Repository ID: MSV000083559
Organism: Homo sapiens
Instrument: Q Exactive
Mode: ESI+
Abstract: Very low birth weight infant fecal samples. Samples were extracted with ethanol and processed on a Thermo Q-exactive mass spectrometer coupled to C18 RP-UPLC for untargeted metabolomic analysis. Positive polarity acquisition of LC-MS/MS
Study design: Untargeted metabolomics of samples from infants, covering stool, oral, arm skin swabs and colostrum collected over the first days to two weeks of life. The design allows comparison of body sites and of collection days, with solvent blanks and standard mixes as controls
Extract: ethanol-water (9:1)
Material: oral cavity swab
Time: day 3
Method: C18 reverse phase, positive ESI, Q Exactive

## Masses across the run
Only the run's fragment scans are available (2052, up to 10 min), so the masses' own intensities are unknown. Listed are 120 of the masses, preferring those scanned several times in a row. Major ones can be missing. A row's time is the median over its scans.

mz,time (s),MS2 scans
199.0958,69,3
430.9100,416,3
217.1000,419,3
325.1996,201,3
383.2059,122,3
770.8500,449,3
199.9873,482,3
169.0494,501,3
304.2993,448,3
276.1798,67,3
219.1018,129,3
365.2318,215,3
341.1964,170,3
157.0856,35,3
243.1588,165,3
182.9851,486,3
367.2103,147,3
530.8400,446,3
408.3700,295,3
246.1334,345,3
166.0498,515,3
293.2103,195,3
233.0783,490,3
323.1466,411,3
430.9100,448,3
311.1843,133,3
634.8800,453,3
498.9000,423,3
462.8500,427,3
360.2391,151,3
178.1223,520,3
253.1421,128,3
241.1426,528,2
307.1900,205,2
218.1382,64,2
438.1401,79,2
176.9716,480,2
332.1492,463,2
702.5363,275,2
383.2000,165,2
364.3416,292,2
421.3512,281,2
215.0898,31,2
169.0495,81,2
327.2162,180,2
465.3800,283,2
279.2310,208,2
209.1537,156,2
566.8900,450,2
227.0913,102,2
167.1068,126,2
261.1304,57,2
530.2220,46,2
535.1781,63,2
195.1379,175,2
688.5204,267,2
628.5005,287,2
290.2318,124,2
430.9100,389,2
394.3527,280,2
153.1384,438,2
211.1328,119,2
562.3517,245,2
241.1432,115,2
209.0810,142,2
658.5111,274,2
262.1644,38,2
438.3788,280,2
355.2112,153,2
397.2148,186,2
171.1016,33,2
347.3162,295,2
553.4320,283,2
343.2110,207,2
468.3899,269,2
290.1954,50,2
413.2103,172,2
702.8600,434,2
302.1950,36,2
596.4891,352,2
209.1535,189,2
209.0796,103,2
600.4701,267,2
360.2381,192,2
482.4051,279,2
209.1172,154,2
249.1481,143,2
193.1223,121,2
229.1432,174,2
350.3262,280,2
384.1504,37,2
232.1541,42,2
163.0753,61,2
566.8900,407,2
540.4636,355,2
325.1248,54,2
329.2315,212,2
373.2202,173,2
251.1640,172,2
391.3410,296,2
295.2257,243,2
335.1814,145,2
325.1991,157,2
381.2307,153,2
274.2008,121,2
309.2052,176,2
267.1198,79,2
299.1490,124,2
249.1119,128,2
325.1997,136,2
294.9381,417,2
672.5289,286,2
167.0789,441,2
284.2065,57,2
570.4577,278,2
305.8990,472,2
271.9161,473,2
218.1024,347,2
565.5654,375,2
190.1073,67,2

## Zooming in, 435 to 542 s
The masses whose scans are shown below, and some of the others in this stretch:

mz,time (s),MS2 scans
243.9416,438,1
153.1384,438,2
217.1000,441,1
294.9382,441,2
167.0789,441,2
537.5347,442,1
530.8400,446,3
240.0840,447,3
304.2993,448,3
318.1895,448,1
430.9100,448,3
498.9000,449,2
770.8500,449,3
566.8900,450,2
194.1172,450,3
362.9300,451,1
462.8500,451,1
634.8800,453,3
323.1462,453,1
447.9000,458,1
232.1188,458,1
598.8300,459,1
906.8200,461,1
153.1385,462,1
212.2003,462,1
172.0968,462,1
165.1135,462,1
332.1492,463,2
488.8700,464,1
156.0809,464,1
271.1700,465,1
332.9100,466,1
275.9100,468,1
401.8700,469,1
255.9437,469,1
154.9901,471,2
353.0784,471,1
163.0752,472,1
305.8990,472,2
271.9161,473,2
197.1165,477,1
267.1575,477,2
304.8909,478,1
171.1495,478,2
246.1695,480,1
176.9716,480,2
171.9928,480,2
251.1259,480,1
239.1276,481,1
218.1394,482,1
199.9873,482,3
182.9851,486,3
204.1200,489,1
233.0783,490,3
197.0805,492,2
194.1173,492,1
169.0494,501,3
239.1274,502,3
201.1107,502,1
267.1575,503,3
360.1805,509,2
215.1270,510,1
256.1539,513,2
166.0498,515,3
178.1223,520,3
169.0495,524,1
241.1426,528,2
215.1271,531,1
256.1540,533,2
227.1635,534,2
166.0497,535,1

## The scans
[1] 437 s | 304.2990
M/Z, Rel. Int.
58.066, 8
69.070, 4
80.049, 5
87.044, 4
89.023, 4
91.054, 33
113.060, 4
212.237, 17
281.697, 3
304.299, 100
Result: Benzododecinium, CCCCCCCCCCCC[N+](C)(C)Cc1ccccc1 or a close isomer (C21H38N, [M]+). (p = 0.92). Class: Benzene and substituted derivatives.
Peaks:
- 304.299: C21H38N+ (precursor)
- 212.237: C14H30N+ (C7H8 lost)
- 91.054: C7H7+
- 80.049: C5H6N+
- 69.070: C5H9+
- 58.066: C3H8N+
Structure candidates for C21H38N [M]+, most likely first:
- Benzododecinium, CCCCCCCCCCCC[N+](C)(C)Cc1ccccc1, p=47%
- not listed, p=53%

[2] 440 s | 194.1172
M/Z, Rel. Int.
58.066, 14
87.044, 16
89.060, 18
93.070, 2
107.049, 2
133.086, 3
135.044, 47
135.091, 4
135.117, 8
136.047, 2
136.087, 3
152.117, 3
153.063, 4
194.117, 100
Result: Composition C11H16NO2+; not identified further. (p = 1.00).
Peaks:
- 194.117: C11H16NO2+ (precursor)
- 135.117: C10H15+ (CHNO2 lost)
- 135.044: C8H7O2+ (C3H9N lost)
- 107.049: C7H7O+ (C4H9NO lost)
- 93.070: C7H9+
- 87.044: C4H7O2+
- 58.066: C3H8N+
Structure candidates for C11H16NO2 [M]+, most likely first:
- (4-carboxyphenyl)methyl-trimethylazanium, C[N+](C)(C)Cc1ccc(C(=O)O)cc1, p=15%
- not listed, p=85%

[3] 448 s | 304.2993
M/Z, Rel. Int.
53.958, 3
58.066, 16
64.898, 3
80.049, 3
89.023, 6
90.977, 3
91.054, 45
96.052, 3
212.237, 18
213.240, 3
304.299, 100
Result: Benzododecinium, CCCCCCCCCCCC[N+](C)(C)Cc1ccccc1 or a close isomer (C21H38N, [M]+). (p = 0.93).
Peaks:
- 304.299: C21H38N+ (precursor)
- 212.237: C14H30N+ (C7H8 lost)
- 91.054: C7H7+
- 80.049: C5H6N+
- 58.066: C3H8N+
Structure candidates for C21H38N [M]+, most likely first:
- Benzododecinium, CCCCCCCCCCCC[N+](C)(C)Cc1ccccc1, p=47%
- not listed, p=53%

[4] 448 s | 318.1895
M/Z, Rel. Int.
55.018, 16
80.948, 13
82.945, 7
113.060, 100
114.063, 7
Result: Ion C15H28NO6+, likely [M+NH4]+ of C15H24O6; structure open. (p = 0.98).
Peaks:
- 113.060: C6H9O2+
- 55.018: C3H3O+
Structure candidates for C15H24O6 [M+NH4]+, most likely first:
- 2-[2-(2-prop-2-enoyloxypropoxy)propoxy]propyl prop-2-enoate, C=CC(=O)OCC(C)OCC(C)OCC(C)OC(=O)C=C, p=40%
- C=CC(=O)OCC(C)OCC(C)OC(C)COC(=O)C=C, p=13%
- C=CC(=O)OC(C)COCC(C)OCC(C)OC(=O)C=C, p=8%
- C=CC(=O)OCC(C)OC(C)COCC(C)OC(=O)C=C, p=3%
- 3-[3-(3-prop-2-enoyloxypropoxy)propoxy]propyl prop-2-enoate, C=CC(=O)OCCCOCCCOCCCOC(=O)C=C, p=3%
- not listed, p=33%

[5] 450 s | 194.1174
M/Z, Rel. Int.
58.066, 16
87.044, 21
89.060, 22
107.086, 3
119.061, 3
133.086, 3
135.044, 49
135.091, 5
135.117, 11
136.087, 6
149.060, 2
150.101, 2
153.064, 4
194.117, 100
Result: Composition C11H16NO2+; not identified further. (p = 1.00).
Peaks:
- 194.117: C11H16NO2+ (precursor)
- 149.060: C9H9O2+ (C2H7N lost)
- 135.117: C10H15+ (CHNO2 lost)
- 135.044: C8H7O2+ (C3H9N lost)
- 107.086: C8H11+ (C3H5NO2 lost)
- 87.044: C4H7O2+
- 58.066: C3H8N+
Structure candidates for C11H16NO2 [M]+, most likely first:
- (4-carboxyphenyl)methyl-trimethylazanium, C[N+](C)(C)Cc1ccc(C(=O)O)cc1, p=34%
- not listed, p=66%

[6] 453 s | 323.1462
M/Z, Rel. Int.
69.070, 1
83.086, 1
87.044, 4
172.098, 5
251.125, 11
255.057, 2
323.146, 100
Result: Ion C15H24NaO6+, likely [M+Na]+ of C15H24O6; structure open. This ion alone may not settle the call. (p = 0.91).
Peaks:
- 323.146: C15H24NaO6+ (precursor)
- 251.125: C12H20NaO4+ (C3H4O2 lost)
- 87.044: C4H7O2+
- 83.086: C6H11+
- 69.070: C5H9+

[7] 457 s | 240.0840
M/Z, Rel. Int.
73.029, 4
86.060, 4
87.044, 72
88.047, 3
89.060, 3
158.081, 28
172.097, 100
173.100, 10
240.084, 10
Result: Composition C9H15NNaO5+; not identified further. This ion alone may not settle the call. (p = 0.91).
Peaks:
- 240.084: C9H15NNaO5+ (precursor)
- 172.097: C8H14NO3+ (CHNaO2 lost)
- 158.081: C7H12NO3+ (C2H3NaO2 lost)
- 87.044: C4H7O2+
- 86.060: C4H8NO+
- 73.029: C3H5O2+

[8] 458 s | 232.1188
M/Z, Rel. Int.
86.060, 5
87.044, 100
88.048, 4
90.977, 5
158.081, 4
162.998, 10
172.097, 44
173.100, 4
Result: Ion C10H18NO5+, likely [M+H]+ of C10H17NO5; structure open. (p = 0.98). Class: Carboxylic acids and derivatives.
Peaks:
- 172.097: C8H14NO3+ (C2H4O2 lost)
- 158.081: C7H12NO3+ (C3H6O2 lost)
- 87.044: C4H7O2+
- 86.060: C4H8NO+
Structure candidates for C10H17NO5 [M+H]+, most likely first:
- 2-[acetyl(2-acetyloxyethyl)amino]ethyl acetate, CC(=O)OCCN(CCOC(C)=O)C(C)=O, p=35%
- not listed, p=65%

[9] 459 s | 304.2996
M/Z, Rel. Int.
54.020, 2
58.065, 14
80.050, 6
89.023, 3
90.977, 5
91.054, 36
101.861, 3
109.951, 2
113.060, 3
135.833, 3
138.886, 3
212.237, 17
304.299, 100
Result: Benzododecinium, CCCCCCCCCCCC[N+](C)(C)Cc1ccccc1 or a close isomer (C21H38N, [M]+). (p = 0.96). Class: Benzene and substituted derivatives.
Peaks:
- 304.299: C21H38N+ (precursor)
- 212.237: C14H30N+ (C7H8 lost)
- 91.054: C7H7+
- 80.050: C5H6N+
- 58.065: C3H8N+

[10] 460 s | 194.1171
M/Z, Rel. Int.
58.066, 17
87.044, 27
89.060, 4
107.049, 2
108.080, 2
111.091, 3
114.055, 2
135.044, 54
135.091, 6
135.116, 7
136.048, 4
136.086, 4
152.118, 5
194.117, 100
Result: Ion C11H16NO2+, likely [M+H]+ of C11H15NO2; structure open. (p = 0.92).
Peaks:
- 194.117: C11H16NO2+ (precursor)
- 135.116: C10H15+ (CHNO2 lost)
- 135.044: C8H7O2+ (C3H9N lost)
- 87.044: C4H7O2+
- 58.066: C3H8N+

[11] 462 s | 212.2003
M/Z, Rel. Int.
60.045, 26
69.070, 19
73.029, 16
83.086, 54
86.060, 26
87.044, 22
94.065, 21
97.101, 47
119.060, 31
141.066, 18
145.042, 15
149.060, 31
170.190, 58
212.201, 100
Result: Composition C13H26NO+; not identified further. (p = 1.00).
Peaks:
- 212.201: C13H26NO+ (precursor)
- 170.190: C11H24N+ (C2H2O lost)
- 97.101: C7H13+
- 94.065: C6H8N+
- 86.060: C4H8NO+
- 83.086: C6H11+
- 69.070: C5H9+
- 60.045: C2H6NO+

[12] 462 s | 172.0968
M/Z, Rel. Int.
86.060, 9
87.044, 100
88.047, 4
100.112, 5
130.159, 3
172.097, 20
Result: Composition C8H14NO3+; not identified further. Possibly formed in the source. (p = 0.99).
Peaks:
- 172.097: C8H14NO3+ (precursor)
- 100.112: C6H14N+ (C2O3 lost)
- 87.044: C4H7O2+ (C4H7NO lost)
- 86.060: C4H8NO+ (C4H6O2 lost)

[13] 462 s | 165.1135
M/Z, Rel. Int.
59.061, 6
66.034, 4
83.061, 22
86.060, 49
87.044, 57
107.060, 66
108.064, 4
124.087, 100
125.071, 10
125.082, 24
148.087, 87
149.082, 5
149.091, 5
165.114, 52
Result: Composition C8H13N4+; not identified further. (p = 1.00). Class: Diazines.
Peaks:
- 165.114: C8H13N4+ (precursor)
- 149.082: C7H9N4+ (CH4 lost)
- 148.087: C8H10N3+ (NH3 lost)
- 125.082: C5H9N4+ (C3H4 lost)
- 124.087: C6H10N3+ (C2H3N lost)
- 107.060: C6H7N2+ (C2H6N2 lost)
- 83.061: C4H7N2+ (C4H6N2 lost)
- 59.061: C2H7N2+

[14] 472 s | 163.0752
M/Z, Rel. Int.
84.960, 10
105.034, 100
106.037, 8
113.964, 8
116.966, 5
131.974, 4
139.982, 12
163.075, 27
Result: Composition C10H11O2+; not identified further. (p = 0.94).
Peaks:
- 163.075: C10H11O2+ (precursor)
- 105.034: C7H5O+ (C3H6O lost)

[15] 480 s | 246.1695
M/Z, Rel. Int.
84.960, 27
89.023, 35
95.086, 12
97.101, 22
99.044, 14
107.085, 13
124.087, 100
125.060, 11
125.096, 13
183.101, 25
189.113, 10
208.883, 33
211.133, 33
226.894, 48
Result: Composition C12H24NO4+; not identified further. (p = 0.96).
Peaks:
- 211.133: C12H19O3+ (H2O + NH3 lost)
- 189.113: C9H17O4+ (C3H7N lost)
- 183.101: C10H15O3+
- 125.060: C7H9O2+
- 107.085: C8H11+
- 99.044: C5H7O2+
- 97.101: C7H13+
- 95.086: C7H11+
- 89.023: C3H5O3+

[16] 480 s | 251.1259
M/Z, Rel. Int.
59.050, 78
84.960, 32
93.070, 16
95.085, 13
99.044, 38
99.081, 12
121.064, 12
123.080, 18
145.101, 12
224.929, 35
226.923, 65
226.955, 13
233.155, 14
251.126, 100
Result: Composition C12H20NaO4+; not identified further. This ion alone may not settle the call. (p = 0.94).
Peaks:
- 251.126: C12H20NaO4+ (precursor)
- 145.101: C11H13+
- 121.064: C8H9O+
- 99.081: C6H11O+
- 99.044: C5H7O2+
- 95.085: C7H11+
- 93.070: C7H9+
- 59.050: C3H7O+

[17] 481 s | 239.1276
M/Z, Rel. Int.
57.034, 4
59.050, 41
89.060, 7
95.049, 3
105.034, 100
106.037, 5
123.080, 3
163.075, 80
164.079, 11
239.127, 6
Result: Ion C13H19O4+, likely [M+H]+ of C13H18O4; structure open. (p = 0.98). Class: Benzene and substituted derivatives.
Peaks:
- 239.127: C13H19O4+ (precursor)
- 163.075: C10H11O2+ (C3H8O2 lost)
- 105.034: C7H5O+
- 89.060: C4H9O2+
- 59.050: C3H7O+
- 57.034: C3H5O+
Structure candidates for C13H18O4 [M+H]+, most likely first:
- 1-(2-hydroxypropoxy)propan-2-yl benzoate, CC(O)COCC(C)OC(=O)c1ccccc1, p=10%
- not listed, p=90%

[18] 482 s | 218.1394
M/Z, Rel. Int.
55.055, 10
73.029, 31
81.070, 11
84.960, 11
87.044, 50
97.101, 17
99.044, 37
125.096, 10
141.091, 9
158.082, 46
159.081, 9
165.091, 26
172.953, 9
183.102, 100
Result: Composition C10H20NO4+; not identified further. (p = 0.99).
Peaks:
- 183.102: C10H15O3+ (H2O + NH3 lost)
- 165.091: C10H13O2+ (2 H2O + NH3 lost)
- 158.082: C7H12NO3+ (C3H8O lost)
- 141.091: C8H13O2+ (C2H7NO2 lost)
- 99.044: C5H7O2+
- 97.101: C7H13+
- 87.044: C4H7O2+
- 81.070: C6H9+
- 73.029: C3H5O2+
- 55.055: C4H7+

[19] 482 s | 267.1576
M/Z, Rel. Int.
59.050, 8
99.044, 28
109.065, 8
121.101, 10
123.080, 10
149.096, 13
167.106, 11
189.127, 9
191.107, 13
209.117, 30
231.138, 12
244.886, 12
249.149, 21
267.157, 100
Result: Composition C15H23O4+; not identified further. (p = 1.00).
Peaks:
- 267.157: C15H23O4+ (precursor)
- 249.149: C15H21O3+ (H2O lost)
- 231.138: C15H19O2+ (2 H2O lost)
- 209.117: C12H17O3+ (C3H6O lost)
- 191.107: C12H15O2+ (C3H8O2 lost)
- 189.127: C13H17O+ (C2H6O3 lost)
- 167.106: C10H15O2+
- 109.065: C7H9O+
- 99.044: C5H7O2+
- 59.050: C3H7O+
Structure candidates, most likely first:
- Dihydroartemisinin, CC1CCC2C(C)C(O)OC3OC4(C)CCC1C32OO4 as [M+H-H2O]+, p=6%
- CC1=COC2OC3(C)CCC4C(C)CCC1C24OO3 as [M+H]+, p=6%
- not listed, p=88%

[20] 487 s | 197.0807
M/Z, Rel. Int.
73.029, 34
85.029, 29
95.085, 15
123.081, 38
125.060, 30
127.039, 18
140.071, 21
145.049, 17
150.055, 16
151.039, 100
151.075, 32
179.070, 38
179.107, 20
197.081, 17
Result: Formula only (level 4): C10H12O4, [M+H]+.
Peaks:
- 197.081: C10H13O4+ (precursor)
- 179.070: C10H11O3+ (H2O lost)
- 151.075: C9H11O2+ (CH2O2 lost)
- 151.039: C8H7O3+ (C2H6O lost)
- 145.049: C6H9O4+ (C4H4 lost)
- 127.039: C6H7O3+ (C4H6O lost)
- 125.060: C7H9O2+ (C3H4O2 lost)
- 95.085: C7H11+
- 85.029: C4H5O2+
- 73.029: C3H5O2+

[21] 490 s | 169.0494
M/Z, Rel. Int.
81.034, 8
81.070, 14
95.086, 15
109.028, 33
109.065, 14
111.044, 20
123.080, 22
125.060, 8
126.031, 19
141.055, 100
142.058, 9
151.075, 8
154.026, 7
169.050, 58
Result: Ion C8H9O4+, likely [M+H]+ of C8H8O4; structure open. (p = 0.95).
Peaks:
- 169.050: C8H9O4+ (precursor)
- 141.055: C7H9O3+ (CO lost)
- 125.060: C7H9O2+ (CO2 lost)
- 111.044: C6H7O2+ (C2H2O2 lost)
- 109.028: C6H5O2+ (C2H4O2 lost)
- 81.070: C6H9+ (C2O4 lost)
- 81.034: C5H5O+ (C3H4O3 lost)
Structure candidates for C8H8O4 [M+H]+, most likely first:
- 2,6-Dimethoxyquinone, COC1=CC(=O)C=C(OC)C1=O, p=17%
- 2,5-Dimethoxy-1,4-benzoquinone, COC1=CC(=O)C(OC)=CC1=O, p=10%
- 4,5-dimethoxycyclohexa-3,5-diene-1,2-dione, COC1=CC(=O)C(=O)C=C1OC, p=4%
- 3,5-dimethoxycyclohexa-3,5-diene-1,2-dione, COC1=CC(=O)C(=O)C(OC)=C1, p=4%
- 2,3-Dimethoxy-1,4-benzoquinone, COC1=C(OC)C(=O)C=CC1=O, p=3%
- not listed, p=62%

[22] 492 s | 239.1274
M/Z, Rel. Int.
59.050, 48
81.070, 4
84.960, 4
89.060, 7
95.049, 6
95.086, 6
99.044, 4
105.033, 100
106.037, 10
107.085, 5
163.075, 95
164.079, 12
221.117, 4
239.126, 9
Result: Ion C13H19O4+, likely [M+H]+ of C13H18O4; structure open. (p = 0.98). Class: Benzene and substituted derivatives.
Peaks:
- 239.126: C13H19O4+ (precursor)
- 163.075: C10H11O2+ (C3H8O2 lost)
- 107.085: C8H11+
- 105.033: C7H5O+
- 95.086: C7H11+
- 95.049: C6H7O+
- 89.060: C4H9O2+
- 81.070: C6H9+
- 59.050: C3H7O+
Structure candidates for C13H18O4 [M+H]+, most likely first:
- 1-(2-hydroxypropoxy)propan-2-yl benzoate, CC(O)COCC(C)OC(=O)c1ccccc1, p=10%
- not listed, p=90%

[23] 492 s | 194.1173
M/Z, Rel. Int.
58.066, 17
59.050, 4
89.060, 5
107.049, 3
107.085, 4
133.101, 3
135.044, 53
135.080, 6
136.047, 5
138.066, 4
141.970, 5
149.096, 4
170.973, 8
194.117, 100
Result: Composition C11H16NO2+; not identified further. (p = 1.00).
Peaks:
- 194.117: C11H16NO2+ (precursor)
- 135.044: C8H7O2+ (C3H9N lost)
- 107.085: C8H11+ (C3H5NO2 lost)
- 107.049: C7H7O+ (C4H9NO lost)
- 59.050: C3H7O+
- 58.066: C3H8N+

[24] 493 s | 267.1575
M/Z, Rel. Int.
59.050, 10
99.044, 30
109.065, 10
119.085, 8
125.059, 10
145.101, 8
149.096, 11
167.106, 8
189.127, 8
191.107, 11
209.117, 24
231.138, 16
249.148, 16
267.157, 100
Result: Composition C15H23O4+; not identified further. (p = 1.00).
Peaks:
- 267.157: C15H23O4+ (precursor)
- 249.148: C15H21O3+ (H2O lost)
- 231.138: C15H19O2+ (2 H2O lost)
- 209.117: C12H17O3+ (C3H6O lost)
- 191.107: C12H15O2+ (C3H8O2 lost)
- 189.127: C13H17O+ (C2H6O3 lost)
- 167.106: C10H15O2+
- 145.101: C11H13+
- 125.059: C7H9O2+
- 119.085: C9H11+
- 109.065: C7H9O+
- 99.044: C5H7O2+
- 59.050: C3H7O+
Structure candidates, most likely first:
- Dihydroartemisinin, CC1CCC2C(C)C(O)OC3OC4(C)CCC1C32OO4 as [M+H-H2O]+, p=6%
- CC1=COC2OC3(C)CCC4C(C)CCC1C24OO3 as [M+H]+, p=6%
- not listed, p=88%

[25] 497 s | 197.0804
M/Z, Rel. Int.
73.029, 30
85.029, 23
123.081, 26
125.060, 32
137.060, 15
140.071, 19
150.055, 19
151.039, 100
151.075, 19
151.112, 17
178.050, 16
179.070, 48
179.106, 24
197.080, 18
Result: Best formula C10H12O4 as [M+H]+; not identified further.
Peaks:
- 197.080: C10H13O4+ (precursor)
- 179.070: C10H11O3+ (H2O lost)
- 151.075: C9H11O2+ (CH2O2 lost)
- 151.039: C8H7O3+ (C2H6O lost)
- 137.060: C8H9O2+ (C2H4O2 lost)
- 125.060: C7H9O2+ (C3H4O2 lost)
- 85.029: C4H5O2+
- 73.029: C3H5O2+

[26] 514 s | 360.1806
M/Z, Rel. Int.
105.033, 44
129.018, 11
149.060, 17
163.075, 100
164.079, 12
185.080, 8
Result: Ion C20H26NO5+, likely [M+NH4]+ of C20H22O5; structure open. (p = 0.95). Class: Benzene and substituted derivatives.
Peaks:
- 185.080: C9H13O4+
- 163.075: C10H11O2+
- 149.060: C9H9O2+
- 129.018: C5H5O4+
- 105.033: C7H5O+

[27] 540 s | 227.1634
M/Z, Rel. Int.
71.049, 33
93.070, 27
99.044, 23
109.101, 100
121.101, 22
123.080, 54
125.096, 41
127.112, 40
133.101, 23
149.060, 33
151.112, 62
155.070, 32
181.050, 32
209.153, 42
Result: Ion C13H23O3+, likely [M+H]+ of C13H22O3; structure open. (p = 0.84).
Peaks:
- 209.153: C13H21O2+ (H2O lost)
- 155.070: C8H11O3+ (C5H12 lost)
- 151.112: C10H15O+ (C3H8O2 lost)
- 127.112: C8H15O+
- 109.101: C8H13+
- 99.044: C5H7O2+
- 93.070: C7H9+
- 71.049: C4H7O+

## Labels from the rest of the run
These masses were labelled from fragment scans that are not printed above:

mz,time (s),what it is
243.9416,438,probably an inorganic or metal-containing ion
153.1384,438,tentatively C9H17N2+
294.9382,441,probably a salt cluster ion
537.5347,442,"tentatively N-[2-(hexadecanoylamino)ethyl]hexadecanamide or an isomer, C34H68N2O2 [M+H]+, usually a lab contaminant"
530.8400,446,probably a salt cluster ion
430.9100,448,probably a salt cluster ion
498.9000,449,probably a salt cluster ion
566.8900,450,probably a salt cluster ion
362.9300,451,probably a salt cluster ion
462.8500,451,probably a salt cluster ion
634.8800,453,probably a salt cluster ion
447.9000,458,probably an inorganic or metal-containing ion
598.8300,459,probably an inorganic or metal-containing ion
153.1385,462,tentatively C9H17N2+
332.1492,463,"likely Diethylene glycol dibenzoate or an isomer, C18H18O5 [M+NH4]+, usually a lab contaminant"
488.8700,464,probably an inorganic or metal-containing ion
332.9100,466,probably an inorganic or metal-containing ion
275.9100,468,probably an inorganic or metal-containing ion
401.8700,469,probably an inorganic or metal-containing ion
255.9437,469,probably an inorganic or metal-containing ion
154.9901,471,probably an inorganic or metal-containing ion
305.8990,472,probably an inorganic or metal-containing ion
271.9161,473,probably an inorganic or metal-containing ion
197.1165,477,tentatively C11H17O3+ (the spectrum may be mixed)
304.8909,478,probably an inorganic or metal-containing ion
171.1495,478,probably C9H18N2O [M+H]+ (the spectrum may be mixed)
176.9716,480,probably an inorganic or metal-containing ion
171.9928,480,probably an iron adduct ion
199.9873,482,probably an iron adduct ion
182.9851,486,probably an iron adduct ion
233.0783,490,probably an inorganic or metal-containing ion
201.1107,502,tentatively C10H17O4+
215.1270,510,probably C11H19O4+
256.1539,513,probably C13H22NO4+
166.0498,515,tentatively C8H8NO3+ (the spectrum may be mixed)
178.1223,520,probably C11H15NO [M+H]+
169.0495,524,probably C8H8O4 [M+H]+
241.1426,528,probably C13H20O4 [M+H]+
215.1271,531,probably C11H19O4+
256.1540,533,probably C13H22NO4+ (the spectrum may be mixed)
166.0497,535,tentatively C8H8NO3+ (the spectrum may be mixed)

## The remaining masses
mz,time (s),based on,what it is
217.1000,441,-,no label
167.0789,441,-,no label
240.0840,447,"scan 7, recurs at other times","probably C9H15NNaO5+ (perhaps background, or a peak's tail)"
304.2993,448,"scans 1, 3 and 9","Benzododecinium or an isomer, C21H38N [M]+, usually a lab contaminant"
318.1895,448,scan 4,probably C15H24O6 [M+NH4]+
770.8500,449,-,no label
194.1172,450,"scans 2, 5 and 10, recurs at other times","probably C11H15NO2 [M+H]+ (perhaps background, or a peak's tail)"
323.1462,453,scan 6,probably C15H24O6 [M+Na]+
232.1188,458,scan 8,probably C10H17NO5 [M+H]+
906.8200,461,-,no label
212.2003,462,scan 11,C13H26NO+
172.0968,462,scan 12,C8H14NO3+
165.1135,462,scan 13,C8H13N4+
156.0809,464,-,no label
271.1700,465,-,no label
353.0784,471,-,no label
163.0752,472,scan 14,C10H11O2+
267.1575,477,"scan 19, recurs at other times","C15H23O4+ (perhaps background, or a peak's tail)"
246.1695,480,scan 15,C12H24NO4+
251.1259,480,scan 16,probably C12H20NaO4+
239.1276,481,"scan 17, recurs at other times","probably C13H18O4 [M+H]+ (perhaps background, or a peak's tail)"
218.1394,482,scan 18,C10H20NO4+
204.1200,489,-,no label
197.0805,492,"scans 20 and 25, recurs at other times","probably C10H12O4 [M+H]+ (perhaps background, or a peak's tail)"
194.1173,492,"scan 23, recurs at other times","C11H16NO2+ (perhaps background, or a peak's tail)"
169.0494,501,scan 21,probably C8H8O4 [M+H]+
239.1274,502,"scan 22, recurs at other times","probably C13H18O4 [M+H]+ (perhaps background, or a peak's tail)"
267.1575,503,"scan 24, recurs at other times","C15H23O4+ (perhaps background, or a peak's tail)"
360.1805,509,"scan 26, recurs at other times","probably C20H22O5 [M+NH4]+ (perhaps background, or a peak's tail)"
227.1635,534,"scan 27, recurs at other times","probably C13H22O3 [M+H]+ (perhaps background, or a peak's tail)"